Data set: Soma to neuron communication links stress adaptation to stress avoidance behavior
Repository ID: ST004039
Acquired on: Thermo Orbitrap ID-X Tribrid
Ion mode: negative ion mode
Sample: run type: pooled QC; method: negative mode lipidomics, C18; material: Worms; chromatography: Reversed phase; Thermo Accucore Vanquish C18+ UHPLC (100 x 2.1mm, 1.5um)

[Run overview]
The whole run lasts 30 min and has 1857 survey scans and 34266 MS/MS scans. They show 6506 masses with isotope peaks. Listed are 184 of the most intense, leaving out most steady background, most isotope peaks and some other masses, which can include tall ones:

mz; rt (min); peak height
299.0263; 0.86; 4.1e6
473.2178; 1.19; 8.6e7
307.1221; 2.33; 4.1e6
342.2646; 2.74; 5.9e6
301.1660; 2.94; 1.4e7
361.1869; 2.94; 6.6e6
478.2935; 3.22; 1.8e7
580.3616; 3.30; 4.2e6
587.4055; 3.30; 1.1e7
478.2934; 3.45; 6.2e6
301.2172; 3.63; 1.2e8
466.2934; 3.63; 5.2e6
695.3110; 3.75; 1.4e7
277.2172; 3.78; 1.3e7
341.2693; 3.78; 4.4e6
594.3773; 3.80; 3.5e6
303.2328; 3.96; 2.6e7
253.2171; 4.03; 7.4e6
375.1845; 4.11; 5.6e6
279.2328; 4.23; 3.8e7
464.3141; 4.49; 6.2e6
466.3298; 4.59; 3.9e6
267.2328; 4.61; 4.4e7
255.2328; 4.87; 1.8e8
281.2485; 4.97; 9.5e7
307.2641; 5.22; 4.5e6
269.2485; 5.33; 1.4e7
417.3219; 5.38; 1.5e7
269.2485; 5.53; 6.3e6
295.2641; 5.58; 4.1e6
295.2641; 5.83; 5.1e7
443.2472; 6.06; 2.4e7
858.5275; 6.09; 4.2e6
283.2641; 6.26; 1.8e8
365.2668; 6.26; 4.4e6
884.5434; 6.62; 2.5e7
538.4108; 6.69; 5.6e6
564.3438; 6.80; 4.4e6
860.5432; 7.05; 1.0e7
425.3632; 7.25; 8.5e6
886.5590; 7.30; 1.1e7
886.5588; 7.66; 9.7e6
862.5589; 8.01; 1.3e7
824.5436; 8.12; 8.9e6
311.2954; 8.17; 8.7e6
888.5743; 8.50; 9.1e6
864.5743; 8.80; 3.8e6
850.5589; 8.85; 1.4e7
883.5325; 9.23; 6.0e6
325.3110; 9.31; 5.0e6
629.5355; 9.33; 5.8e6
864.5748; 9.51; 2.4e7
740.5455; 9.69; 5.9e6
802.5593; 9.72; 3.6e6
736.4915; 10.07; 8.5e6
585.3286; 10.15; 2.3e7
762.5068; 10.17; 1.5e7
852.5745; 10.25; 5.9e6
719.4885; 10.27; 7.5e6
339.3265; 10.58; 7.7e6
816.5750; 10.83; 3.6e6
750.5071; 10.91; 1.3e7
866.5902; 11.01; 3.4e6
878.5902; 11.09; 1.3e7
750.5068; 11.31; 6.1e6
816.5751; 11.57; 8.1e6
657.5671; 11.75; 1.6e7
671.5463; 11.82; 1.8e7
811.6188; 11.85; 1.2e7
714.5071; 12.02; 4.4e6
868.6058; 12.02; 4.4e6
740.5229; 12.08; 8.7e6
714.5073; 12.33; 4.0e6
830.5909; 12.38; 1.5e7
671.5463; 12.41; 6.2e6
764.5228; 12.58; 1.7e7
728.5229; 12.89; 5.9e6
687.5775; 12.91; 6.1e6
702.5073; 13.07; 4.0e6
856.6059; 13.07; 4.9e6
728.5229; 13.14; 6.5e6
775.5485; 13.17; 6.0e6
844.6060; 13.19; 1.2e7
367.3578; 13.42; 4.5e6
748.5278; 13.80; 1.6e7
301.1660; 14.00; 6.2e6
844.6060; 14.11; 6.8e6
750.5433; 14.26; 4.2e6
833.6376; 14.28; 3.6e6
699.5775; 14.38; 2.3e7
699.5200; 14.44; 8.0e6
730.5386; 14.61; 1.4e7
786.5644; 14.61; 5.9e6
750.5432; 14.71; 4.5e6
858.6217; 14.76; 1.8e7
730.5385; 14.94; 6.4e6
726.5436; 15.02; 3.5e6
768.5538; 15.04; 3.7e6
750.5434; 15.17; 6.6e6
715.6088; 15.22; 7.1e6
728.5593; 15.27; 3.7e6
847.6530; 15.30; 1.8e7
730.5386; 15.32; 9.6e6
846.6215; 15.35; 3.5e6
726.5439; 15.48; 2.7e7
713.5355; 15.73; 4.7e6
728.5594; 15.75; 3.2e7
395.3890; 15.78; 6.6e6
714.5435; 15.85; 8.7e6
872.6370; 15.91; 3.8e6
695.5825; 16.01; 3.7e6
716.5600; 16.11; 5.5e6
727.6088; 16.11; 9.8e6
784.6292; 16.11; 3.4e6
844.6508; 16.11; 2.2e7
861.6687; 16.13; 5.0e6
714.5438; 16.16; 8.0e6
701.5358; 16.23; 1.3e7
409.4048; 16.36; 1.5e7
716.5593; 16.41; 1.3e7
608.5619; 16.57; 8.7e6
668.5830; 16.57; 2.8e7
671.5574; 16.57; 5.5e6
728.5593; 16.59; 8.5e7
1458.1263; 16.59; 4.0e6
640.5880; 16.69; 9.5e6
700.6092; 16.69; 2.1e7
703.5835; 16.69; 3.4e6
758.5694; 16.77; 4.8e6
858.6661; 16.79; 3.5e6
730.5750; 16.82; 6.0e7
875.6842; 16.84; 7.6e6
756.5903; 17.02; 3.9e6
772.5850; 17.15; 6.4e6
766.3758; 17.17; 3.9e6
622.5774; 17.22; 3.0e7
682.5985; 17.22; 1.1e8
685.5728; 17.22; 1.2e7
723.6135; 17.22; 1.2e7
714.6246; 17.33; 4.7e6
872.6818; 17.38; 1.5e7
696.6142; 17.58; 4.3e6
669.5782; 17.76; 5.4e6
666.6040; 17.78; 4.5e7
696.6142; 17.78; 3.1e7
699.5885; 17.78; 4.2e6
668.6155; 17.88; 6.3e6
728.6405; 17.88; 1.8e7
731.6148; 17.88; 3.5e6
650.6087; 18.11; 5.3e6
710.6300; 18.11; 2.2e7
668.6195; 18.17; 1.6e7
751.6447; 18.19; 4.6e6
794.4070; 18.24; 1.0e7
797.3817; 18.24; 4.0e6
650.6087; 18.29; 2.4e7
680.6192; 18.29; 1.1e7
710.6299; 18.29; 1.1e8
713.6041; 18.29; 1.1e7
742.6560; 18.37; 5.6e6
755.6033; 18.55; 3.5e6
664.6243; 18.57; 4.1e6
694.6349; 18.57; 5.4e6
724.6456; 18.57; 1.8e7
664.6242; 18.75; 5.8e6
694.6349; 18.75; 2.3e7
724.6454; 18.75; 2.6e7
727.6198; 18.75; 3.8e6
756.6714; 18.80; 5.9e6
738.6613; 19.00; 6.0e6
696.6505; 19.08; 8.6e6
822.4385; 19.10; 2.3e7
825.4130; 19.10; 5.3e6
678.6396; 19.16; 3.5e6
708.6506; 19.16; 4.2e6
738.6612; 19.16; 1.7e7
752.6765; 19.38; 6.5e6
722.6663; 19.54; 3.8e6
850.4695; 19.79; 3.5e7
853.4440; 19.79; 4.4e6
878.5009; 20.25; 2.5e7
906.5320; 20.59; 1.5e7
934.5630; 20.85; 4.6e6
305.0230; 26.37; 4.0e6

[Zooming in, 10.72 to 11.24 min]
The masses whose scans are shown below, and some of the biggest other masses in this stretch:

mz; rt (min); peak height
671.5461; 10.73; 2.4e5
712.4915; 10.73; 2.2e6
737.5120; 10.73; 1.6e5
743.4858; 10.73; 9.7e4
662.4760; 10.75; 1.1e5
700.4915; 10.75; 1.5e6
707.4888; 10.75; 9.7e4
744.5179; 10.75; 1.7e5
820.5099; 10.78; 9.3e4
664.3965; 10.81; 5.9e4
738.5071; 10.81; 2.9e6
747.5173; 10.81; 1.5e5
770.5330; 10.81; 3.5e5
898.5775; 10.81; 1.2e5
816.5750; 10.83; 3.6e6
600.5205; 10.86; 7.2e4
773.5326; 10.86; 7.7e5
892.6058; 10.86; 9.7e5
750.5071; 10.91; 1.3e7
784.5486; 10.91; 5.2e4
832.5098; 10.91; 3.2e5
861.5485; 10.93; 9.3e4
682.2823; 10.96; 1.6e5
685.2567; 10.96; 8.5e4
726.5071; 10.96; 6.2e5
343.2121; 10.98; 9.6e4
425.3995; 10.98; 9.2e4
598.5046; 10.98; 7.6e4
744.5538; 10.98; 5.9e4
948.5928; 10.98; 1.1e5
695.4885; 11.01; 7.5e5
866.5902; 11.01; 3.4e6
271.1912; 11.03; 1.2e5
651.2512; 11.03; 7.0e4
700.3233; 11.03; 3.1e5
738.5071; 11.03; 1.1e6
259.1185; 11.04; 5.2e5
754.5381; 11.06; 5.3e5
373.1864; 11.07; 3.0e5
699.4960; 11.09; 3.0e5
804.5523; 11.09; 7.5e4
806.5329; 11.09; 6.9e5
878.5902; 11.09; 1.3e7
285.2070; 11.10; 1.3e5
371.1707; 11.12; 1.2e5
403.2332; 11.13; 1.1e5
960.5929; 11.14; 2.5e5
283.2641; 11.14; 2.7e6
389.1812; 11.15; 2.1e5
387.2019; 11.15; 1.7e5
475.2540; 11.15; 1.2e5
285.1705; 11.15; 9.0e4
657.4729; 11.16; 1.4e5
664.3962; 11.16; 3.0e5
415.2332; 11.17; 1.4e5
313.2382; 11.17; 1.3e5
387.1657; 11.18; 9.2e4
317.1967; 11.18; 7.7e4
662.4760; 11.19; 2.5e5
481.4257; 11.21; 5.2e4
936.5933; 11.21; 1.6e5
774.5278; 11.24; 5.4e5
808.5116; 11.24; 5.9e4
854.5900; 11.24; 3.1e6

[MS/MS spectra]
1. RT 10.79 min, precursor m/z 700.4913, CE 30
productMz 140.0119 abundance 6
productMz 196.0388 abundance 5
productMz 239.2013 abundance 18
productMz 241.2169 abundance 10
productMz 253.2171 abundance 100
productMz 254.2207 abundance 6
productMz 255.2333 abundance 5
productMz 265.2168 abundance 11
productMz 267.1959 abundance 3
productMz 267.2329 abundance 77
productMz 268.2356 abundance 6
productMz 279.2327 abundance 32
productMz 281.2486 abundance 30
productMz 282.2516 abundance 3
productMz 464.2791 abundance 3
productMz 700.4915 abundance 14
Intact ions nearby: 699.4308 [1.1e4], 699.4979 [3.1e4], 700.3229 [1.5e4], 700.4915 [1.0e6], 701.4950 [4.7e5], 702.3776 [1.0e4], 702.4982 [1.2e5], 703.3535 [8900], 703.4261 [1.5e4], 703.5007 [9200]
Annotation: The fragments point to phosphatidylethanolamine: PE 16:1_17:1, C38H72NO8P, [M-H]-. Chain lengths come from the fragments; sn-positions and double-bond positions are open.
Fragment ions:
- 140.0119 C2H7NO4P-
- 196.0388 C5H11NO5P-
- 239.2013 C15H27O2-
- 241.2169 C15H29O2-
- 253.2171 C16H29O2-
- 255.2333 C16H31O2-
- 265.2168 C17H29O2-
- 267.2329 C17H31O2-
- 279.2327 C18H31O2-
- 281.2486 C18H33O2-
- 700.4915 C38H71NO8P- (precursor)

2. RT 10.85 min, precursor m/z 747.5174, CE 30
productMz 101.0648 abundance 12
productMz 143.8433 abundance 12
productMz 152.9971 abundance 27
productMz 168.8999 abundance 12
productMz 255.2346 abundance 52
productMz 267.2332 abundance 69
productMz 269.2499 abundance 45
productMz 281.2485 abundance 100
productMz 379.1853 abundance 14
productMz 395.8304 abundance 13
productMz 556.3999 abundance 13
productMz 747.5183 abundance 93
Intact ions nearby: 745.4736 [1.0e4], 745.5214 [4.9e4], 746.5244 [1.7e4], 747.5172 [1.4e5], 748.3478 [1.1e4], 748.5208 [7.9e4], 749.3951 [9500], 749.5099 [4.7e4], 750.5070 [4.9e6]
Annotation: PG 17:0_17:1, C40H77O10P, [M-H]-; phosphatidylglycerol (or its isomer BMP) by its class-specific fragments.
Fragment ions:
- 267.2332 C17H31O2-
- 281.2485 C18H33O2-
- 747.5183 C40H76O10P- (precursor)

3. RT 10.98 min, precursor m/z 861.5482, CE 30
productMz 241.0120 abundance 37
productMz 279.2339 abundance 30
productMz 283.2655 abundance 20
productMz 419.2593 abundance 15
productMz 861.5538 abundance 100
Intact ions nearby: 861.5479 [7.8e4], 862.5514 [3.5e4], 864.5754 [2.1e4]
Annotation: Likely formula C45H83O13P ([M-H]-, ion C45H82O13P-).
Fragment ions:
- 241.0120 C6H10O8P-
- 419.2593 C28H35O3-
- 861.5538 C45H82O13P- (precursor)

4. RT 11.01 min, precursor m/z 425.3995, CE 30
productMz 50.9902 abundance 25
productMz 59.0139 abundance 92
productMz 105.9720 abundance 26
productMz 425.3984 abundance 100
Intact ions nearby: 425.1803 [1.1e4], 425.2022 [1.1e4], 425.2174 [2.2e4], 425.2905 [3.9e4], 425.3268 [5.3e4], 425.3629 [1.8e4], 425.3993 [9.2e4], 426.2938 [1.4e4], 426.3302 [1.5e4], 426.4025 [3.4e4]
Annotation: Ion formula probably C27H53O3-. The spectrum may be mixed.
Fragment ions:
- 59.0139 C2H3O2-
- 425.3984 C27H53O3- (precursor)

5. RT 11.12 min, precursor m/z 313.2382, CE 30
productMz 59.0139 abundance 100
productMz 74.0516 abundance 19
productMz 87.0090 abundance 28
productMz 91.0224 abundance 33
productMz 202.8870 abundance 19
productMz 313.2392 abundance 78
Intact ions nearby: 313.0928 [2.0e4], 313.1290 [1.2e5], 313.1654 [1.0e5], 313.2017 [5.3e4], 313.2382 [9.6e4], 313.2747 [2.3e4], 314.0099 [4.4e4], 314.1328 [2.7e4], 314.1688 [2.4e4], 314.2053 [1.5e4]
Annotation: Ion formula C18H33O4-; adduct and structure open.
Fragment ions:
- 59.0139 C2H3O2-
- 87.0090 C3H3O3-
- 313.2392 C18H33O4- (precursor)

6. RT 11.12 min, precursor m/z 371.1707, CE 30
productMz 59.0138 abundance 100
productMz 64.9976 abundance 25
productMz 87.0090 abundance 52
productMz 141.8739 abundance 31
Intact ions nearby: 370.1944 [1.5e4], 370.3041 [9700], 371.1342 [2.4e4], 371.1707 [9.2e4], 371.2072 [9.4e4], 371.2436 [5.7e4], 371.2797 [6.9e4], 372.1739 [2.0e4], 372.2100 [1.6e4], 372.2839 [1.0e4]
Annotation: Ion formula C18H27O8-; adduct and structure open.
Fragment ions:
- 59.0138 C2H3O2-
- 87.0090 C3H3O3-

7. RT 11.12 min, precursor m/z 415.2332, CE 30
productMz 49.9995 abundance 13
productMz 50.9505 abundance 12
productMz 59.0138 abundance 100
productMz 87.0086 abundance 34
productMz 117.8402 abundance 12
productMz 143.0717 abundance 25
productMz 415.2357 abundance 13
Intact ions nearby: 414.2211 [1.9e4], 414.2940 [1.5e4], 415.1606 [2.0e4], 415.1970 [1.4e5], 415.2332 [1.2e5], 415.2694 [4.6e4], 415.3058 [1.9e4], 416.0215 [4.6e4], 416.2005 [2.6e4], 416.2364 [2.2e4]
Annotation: Ion formula C21H35O8-; adduct and structure open.
Fragment ions:
- 59.0138 C2H3O2-
- 87.0086 C3H3O3-
- 143.0717 C7H11O3-
- 415.2357 C21H35O8- (precursor)

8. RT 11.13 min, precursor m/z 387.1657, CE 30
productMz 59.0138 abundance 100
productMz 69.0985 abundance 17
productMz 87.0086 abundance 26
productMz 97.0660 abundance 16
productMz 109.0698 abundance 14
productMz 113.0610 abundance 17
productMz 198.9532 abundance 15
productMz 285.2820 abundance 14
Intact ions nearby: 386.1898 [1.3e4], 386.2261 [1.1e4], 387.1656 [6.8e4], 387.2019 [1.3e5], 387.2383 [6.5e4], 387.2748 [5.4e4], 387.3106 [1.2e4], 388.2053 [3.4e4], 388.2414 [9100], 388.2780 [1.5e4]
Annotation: Ion formula C18H27O9-; adduct and structure open.
Fragment ions:
- 59.0138 C2H3O2-
- 87.0086 C3H3O3-
- 97.0660 C6H9O-
- 113.0610 C6H9O2-

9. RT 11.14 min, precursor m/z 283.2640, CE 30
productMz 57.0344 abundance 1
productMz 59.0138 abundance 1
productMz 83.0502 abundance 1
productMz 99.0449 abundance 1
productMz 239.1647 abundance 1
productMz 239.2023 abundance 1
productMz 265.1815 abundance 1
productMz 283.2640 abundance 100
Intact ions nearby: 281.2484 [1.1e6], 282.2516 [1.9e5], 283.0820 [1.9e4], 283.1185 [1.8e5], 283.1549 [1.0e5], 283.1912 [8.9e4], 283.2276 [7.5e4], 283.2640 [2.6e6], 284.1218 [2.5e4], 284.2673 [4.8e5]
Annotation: Ion formula C18H35O2-; adduct and structure open. May be an in-source fragment.
Fragment ions:
- 57.0344 C3H5O-
- 59.0138 C2H3O2-
- 83.0502 C5H7O-
- 99.0449 C5H7O2- (C13H28 lost)
- 239.2023 C15H27O2- (C3H8 lost)
- 283.2640 C18H35O2- (precursor)

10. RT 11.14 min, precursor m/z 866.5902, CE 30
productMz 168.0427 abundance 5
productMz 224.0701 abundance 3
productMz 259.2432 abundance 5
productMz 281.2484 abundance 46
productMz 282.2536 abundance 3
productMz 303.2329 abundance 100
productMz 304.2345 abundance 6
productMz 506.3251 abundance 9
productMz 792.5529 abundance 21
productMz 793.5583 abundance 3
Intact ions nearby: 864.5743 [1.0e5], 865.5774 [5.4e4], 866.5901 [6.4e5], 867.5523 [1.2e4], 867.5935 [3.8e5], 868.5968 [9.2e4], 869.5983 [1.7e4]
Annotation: The fragments point to phosphatidylcholine: PC 18:1_20:4, C46H82NO8P, [M+CH3COO]-. Chain lengths come from the fragments; sn-positions and double-bond positions are open.
Fragment ions:
- 168.0427 C4H11NO4P-
- 259.2432 C19H31-
- 281.2484 C18H33O2-
- 303.2329 C20H31O2-
- 506.3251 C25H49NO7P-
- 792.5529 C45H79NO8P- (C3H6O2 lost)

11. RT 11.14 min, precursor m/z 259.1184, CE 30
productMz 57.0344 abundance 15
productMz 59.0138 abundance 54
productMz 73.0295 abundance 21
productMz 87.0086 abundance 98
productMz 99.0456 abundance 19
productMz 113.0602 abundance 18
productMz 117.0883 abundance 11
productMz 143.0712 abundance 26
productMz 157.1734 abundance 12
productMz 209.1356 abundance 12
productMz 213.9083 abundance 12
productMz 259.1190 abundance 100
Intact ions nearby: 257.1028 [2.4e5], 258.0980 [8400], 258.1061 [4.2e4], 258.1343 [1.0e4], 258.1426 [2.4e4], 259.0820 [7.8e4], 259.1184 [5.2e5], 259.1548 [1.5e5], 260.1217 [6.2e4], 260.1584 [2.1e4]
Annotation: Ion formula C12H19O6-; adduct and structure open.
Fragment ions:
- 57.0344 C3H5O-
- 59.0138 C2H3O2-
- 73.0295 C3H5O2- (C9H14O4 lost)
- 87.0086 C3H3O3- (C9H16O3 lost)
- 99.0456 C5H7O2- (C7H12O4 lost)
- 113.0602 C6H9O2- (C6H10O4 lost)
- 143.0712 C7H11O3- (C5H8O3 lost)
- 259.1190 C12H19O6- (precursor)

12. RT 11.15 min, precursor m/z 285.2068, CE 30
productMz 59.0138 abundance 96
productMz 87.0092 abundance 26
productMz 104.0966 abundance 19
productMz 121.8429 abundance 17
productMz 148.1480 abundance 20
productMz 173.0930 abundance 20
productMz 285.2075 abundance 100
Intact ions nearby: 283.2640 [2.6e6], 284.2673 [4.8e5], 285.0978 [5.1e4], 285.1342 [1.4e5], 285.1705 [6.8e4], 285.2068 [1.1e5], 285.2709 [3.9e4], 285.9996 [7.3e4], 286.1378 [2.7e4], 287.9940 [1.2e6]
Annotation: Ion formula C16H29O4-; adduct and structure open.
Fragment ions:
- 59.0138 C2H3O2-
- 87.0092 C3H3O3- (C13H26O lost)
- 285.2075 C16H29O4- (precursor)

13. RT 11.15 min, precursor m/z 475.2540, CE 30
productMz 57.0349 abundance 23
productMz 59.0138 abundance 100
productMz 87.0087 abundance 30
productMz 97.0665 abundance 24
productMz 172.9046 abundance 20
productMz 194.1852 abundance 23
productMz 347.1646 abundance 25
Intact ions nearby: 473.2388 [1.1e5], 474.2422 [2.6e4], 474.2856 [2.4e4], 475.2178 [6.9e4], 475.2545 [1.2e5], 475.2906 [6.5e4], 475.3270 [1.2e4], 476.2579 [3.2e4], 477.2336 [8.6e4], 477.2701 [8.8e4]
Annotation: Ion formula C23H39O10-; adduct and structure open.
Fragment ions:
- 57.0349 C3H5O-
- 59.0138 C2H3O2-
- 87.0087 C3H3O3-
- 97.0665 C6H9O-

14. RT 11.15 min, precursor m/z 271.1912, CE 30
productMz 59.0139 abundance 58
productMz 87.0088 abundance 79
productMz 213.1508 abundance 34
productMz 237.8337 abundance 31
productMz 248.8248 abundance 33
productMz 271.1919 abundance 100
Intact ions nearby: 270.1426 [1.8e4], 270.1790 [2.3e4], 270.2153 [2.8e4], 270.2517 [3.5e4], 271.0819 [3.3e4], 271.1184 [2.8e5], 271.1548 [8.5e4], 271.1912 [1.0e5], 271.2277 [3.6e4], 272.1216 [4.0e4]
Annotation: Ion formula C15H27O4-; adduct and structure open.
Fragment ions:
- 59.0139 C2H3O2-
- 87.0088 C3H3O3- (C12H24O lost)
- 271.1919 C15H27O4- (precursor)

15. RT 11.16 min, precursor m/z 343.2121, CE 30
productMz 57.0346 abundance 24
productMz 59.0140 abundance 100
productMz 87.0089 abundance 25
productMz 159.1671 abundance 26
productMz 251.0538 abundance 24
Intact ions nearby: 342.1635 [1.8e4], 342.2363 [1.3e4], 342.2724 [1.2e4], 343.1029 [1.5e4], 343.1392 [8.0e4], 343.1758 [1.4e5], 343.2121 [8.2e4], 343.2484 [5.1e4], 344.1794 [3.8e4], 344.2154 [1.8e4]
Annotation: Ion formula C18H31O6-; adduct and structure open.
Fragment ions:
- 57.0346 C3H5O-
- 59.0140 C2H3O2-
- 87.0089 C3H3O3-

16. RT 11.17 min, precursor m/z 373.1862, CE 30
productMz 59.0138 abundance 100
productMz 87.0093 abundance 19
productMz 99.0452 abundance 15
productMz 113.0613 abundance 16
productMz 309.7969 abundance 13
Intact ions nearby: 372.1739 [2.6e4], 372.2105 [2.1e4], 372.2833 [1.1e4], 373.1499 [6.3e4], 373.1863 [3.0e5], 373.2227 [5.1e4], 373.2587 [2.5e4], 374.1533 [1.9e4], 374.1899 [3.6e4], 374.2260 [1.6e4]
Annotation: Ion formula C18H29O8-; adduct and structure open.
Fragment ions:
- 59.0138 C2H3O2-
- 87.0093 C3H3O3-
- 99.0452 C5H7O2-
- 113.0613 C6H9O2-

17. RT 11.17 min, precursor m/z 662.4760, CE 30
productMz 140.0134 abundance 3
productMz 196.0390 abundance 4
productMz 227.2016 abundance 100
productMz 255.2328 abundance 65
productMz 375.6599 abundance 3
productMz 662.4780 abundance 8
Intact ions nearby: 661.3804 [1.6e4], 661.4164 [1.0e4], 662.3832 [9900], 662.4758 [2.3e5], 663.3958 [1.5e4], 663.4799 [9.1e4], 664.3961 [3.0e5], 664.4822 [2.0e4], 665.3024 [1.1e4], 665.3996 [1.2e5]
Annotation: [M-H]- of PE 14:0_16:0, C35H70NO8P (rule-based lipid annotation). The spectrum gives chain length, not branching or attachment site.
Fragment ions:
- 227.2016 C14H27O2-
- 255.2328 C16H31O2-
- 662.4780 C35H69NO8P- (precursor)

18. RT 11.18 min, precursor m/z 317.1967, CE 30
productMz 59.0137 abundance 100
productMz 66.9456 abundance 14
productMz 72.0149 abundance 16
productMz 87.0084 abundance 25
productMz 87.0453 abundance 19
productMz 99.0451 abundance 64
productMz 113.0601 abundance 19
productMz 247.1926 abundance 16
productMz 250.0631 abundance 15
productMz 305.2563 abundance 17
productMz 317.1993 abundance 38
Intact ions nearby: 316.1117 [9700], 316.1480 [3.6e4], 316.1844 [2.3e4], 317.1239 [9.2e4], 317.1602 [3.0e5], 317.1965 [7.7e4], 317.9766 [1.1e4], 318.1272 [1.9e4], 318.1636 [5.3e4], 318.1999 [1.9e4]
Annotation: Ion formula C16H29O6-; adduct and structure open.
Fragment ions:
- 59.0137 C2H3O2-
- 87.0084 C3H3O3-
- 87.0453 C4H7O2-
- 99.0451 C5H7O2-
- 113.0601 C6H9O2-
- 317.1993 C16H29O6- (precursor)

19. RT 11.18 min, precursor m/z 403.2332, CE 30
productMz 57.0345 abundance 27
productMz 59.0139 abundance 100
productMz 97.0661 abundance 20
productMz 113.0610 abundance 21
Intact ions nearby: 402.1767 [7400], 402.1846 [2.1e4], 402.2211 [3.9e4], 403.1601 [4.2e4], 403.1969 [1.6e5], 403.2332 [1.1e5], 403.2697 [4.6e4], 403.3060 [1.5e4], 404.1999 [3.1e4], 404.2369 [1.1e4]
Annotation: Ion formula C20H35O8-; adduct and structure open.
Fragment ions:
- 57.0345 C3H5O-
- 59.0139 C2H3O2-
- 97.0661 C6H9O-
- 113.0610 C6H9O2-

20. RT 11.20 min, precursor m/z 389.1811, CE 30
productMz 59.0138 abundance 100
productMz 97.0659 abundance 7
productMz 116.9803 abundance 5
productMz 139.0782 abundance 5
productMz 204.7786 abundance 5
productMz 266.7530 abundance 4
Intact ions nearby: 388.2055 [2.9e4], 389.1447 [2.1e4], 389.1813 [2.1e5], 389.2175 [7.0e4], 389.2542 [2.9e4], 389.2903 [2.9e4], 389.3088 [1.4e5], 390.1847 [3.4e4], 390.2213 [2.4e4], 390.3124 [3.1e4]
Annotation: Ion formula C18H29O9-; adduct and structure open.
Fragment ions:
- 59.0138 C2H3O2-
- 97.0659 C6H9O-

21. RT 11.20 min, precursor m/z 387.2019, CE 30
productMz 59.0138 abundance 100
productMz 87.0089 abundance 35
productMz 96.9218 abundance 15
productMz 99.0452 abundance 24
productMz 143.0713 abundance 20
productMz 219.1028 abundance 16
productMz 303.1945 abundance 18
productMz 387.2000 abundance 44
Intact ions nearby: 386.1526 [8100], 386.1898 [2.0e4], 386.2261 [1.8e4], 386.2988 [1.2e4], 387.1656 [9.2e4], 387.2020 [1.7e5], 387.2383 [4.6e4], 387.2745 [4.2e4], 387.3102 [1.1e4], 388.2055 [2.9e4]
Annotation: Ion formula C19H31O8-; adduct and structure open.
Fragment ions:
- 59.0138 C2H3O2-
- 87.0089 C3H3O3-
- 99.0452 C5H7O2-
- 143.0713 C7H11O3-
- 387.2000 C19H31O8- (precursor)

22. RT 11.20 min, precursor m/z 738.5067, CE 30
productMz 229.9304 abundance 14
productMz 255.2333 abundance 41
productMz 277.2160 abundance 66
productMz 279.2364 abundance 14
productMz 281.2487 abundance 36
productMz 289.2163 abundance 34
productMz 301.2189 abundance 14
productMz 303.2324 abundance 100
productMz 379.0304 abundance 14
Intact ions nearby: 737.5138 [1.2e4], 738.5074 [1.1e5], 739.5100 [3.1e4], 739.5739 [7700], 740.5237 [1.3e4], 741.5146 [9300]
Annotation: Likely formula C41H74NO8P ([M-H]-, ion C41H73NO8P-).
Fragment ions:
- 255.2333 C16H31O2-
- 281.2487 C18H33O2-
- 289.2163 C19H29O2-
- 303.2324 C20H31O2-

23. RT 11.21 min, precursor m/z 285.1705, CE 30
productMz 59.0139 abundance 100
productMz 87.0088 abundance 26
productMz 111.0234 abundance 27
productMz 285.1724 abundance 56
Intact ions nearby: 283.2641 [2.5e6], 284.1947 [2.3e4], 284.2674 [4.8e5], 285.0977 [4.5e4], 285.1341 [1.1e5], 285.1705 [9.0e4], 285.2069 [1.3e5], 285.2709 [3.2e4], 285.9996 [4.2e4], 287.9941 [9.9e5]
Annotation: Ion formula C15H25O5-; adduct and structure open.
Fragment ions:
- 59.0139 C2H3O2-
- 87.0088 C3H3O3- (C12H22O2 lost)
- 285.1724 C15H25O5- (precursor)

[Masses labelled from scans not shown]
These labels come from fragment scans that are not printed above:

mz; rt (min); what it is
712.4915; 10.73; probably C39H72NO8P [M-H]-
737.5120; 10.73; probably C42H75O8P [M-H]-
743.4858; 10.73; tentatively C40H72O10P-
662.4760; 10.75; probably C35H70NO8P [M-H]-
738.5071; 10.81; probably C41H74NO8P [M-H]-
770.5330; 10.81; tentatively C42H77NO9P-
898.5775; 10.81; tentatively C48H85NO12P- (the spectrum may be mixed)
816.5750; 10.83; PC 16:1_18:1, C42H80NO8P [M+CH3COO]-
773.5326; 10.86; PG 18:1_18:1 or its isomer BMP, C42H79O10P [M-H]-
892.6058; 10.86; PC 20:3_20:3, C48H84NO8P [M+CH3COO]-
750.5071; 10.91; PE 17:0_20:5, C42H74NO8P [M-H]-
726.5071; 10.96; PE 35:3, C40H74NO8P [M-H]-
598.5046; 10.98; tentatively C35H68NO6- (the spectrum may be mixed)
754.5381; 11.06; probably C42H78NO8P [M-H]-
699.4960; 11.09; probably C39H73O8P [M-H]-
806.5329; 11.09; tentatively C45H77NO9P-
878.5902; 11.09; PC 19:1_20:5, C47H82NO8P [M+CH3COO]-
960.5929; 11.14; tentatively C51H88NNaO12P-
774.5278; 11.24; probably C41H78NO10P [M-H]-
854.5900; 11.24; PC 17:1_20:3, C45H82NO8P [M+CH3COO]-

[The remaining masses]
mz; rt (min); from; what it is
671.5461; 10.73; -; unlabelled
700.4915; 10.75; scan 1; PE 16:1_17:1, C38H72NO8P [M-H]-
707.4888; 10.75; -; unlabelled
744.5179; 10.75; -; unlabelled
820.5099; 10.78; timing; probably [M-H+CH3COONa]- of the molecule that gives 738.5071 (C41H74NO8P)
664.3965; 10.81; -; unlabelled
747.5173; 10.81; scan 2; PG 17:0_17:1 or its isomer BMP, C40H77O10P [M-H]-
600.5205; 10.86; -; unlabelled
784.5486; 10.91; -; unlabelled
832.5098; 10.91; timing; probably [M-H+CH3COONa]- of the molecule that gives 750.5071 (PE 17:0_20:5)
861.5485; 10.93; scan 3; probably C45H83O13P [M-H]-
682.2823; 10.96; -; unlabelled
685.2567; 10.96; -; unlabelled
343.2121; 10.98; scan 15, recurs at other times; C18H31O6- (perhaps background, or a peak's tail)
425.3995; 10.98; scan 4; tentatively C27H53O3- (the spectrum may be mixed)
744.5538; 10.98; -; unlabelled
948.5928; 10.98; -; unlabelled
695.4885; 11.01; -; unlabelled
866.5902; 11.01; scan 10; PC 18:1_20:4, C46H82NO8P [M+CH3COO]-
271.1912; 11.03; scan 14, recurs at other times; C15H27O4- (perhaps background, or a peak's tail)
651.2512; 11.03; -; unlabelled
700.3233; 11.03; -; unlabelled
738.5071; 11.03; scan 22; probably C41H74NO8P [M-H]-
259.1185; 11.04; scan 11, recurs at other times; C12H19O6- (perhaps background, or a peak's tail)
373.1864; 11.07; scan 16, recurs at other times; C18H29O8- (perhaps background, or a peak's tail)
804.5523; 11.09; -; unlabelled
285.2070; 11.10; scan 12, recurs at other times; C16H29O4- (perhaps background, or a peak's tail)
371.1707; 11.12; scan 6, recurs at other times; C18H27O8- (perhaps background, or a peak's tail)
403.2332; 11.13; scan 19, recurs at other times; C20H35O8- (perhaps background, or a peak's tail)
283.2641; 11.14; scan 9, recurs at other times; C18H35O2- (perhaps background, or a peak's tail)
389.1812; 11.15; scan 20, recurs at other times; C18H29O9- (perhaps background, or a peak's tail)
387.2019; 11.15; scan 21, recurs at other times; C19H31O8- (perhaps background, or a peak's tail)
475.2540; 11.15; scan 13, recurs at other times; C23H39O10- (perhaps background, or a peak's tail)
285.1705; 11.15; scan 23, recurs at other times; C15H25O5- (perhaps background, or a peak's tail)
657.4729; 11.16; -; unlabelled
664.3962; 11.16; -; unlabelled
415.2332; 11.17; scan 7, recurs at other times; C21H35O8- (perhaps background, or a peak's tail)
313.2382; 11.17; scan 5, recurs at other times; C18H33O4- (perhaps background, or a peak's tail)
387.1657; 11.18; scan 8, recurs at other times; C18H27O9- (perhaps background, or a peak's tail)
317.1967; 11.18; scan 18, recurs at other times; C16H29O6- (perhaps background, or a peak's tail)
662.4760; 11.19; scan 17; PE 14:0_16:0, C35H70NO8P [M-H]-
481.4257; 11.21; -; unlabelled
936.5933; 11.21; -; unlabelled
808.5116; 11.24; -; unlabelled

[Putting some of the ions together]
- At 10.81 min, 2 masses probably come from one molecule, C41H74NO8P: 738.5071 [M-H]- and 820.5099 [M-H+CH3COONa]-.
- At 10.91 min, 2 masses probably come from one molecule, PE 17:0_20:5 (C42H74NO8P): 750.5071 [M-H]- and 832.5098 [M-H+CH3COONa]-.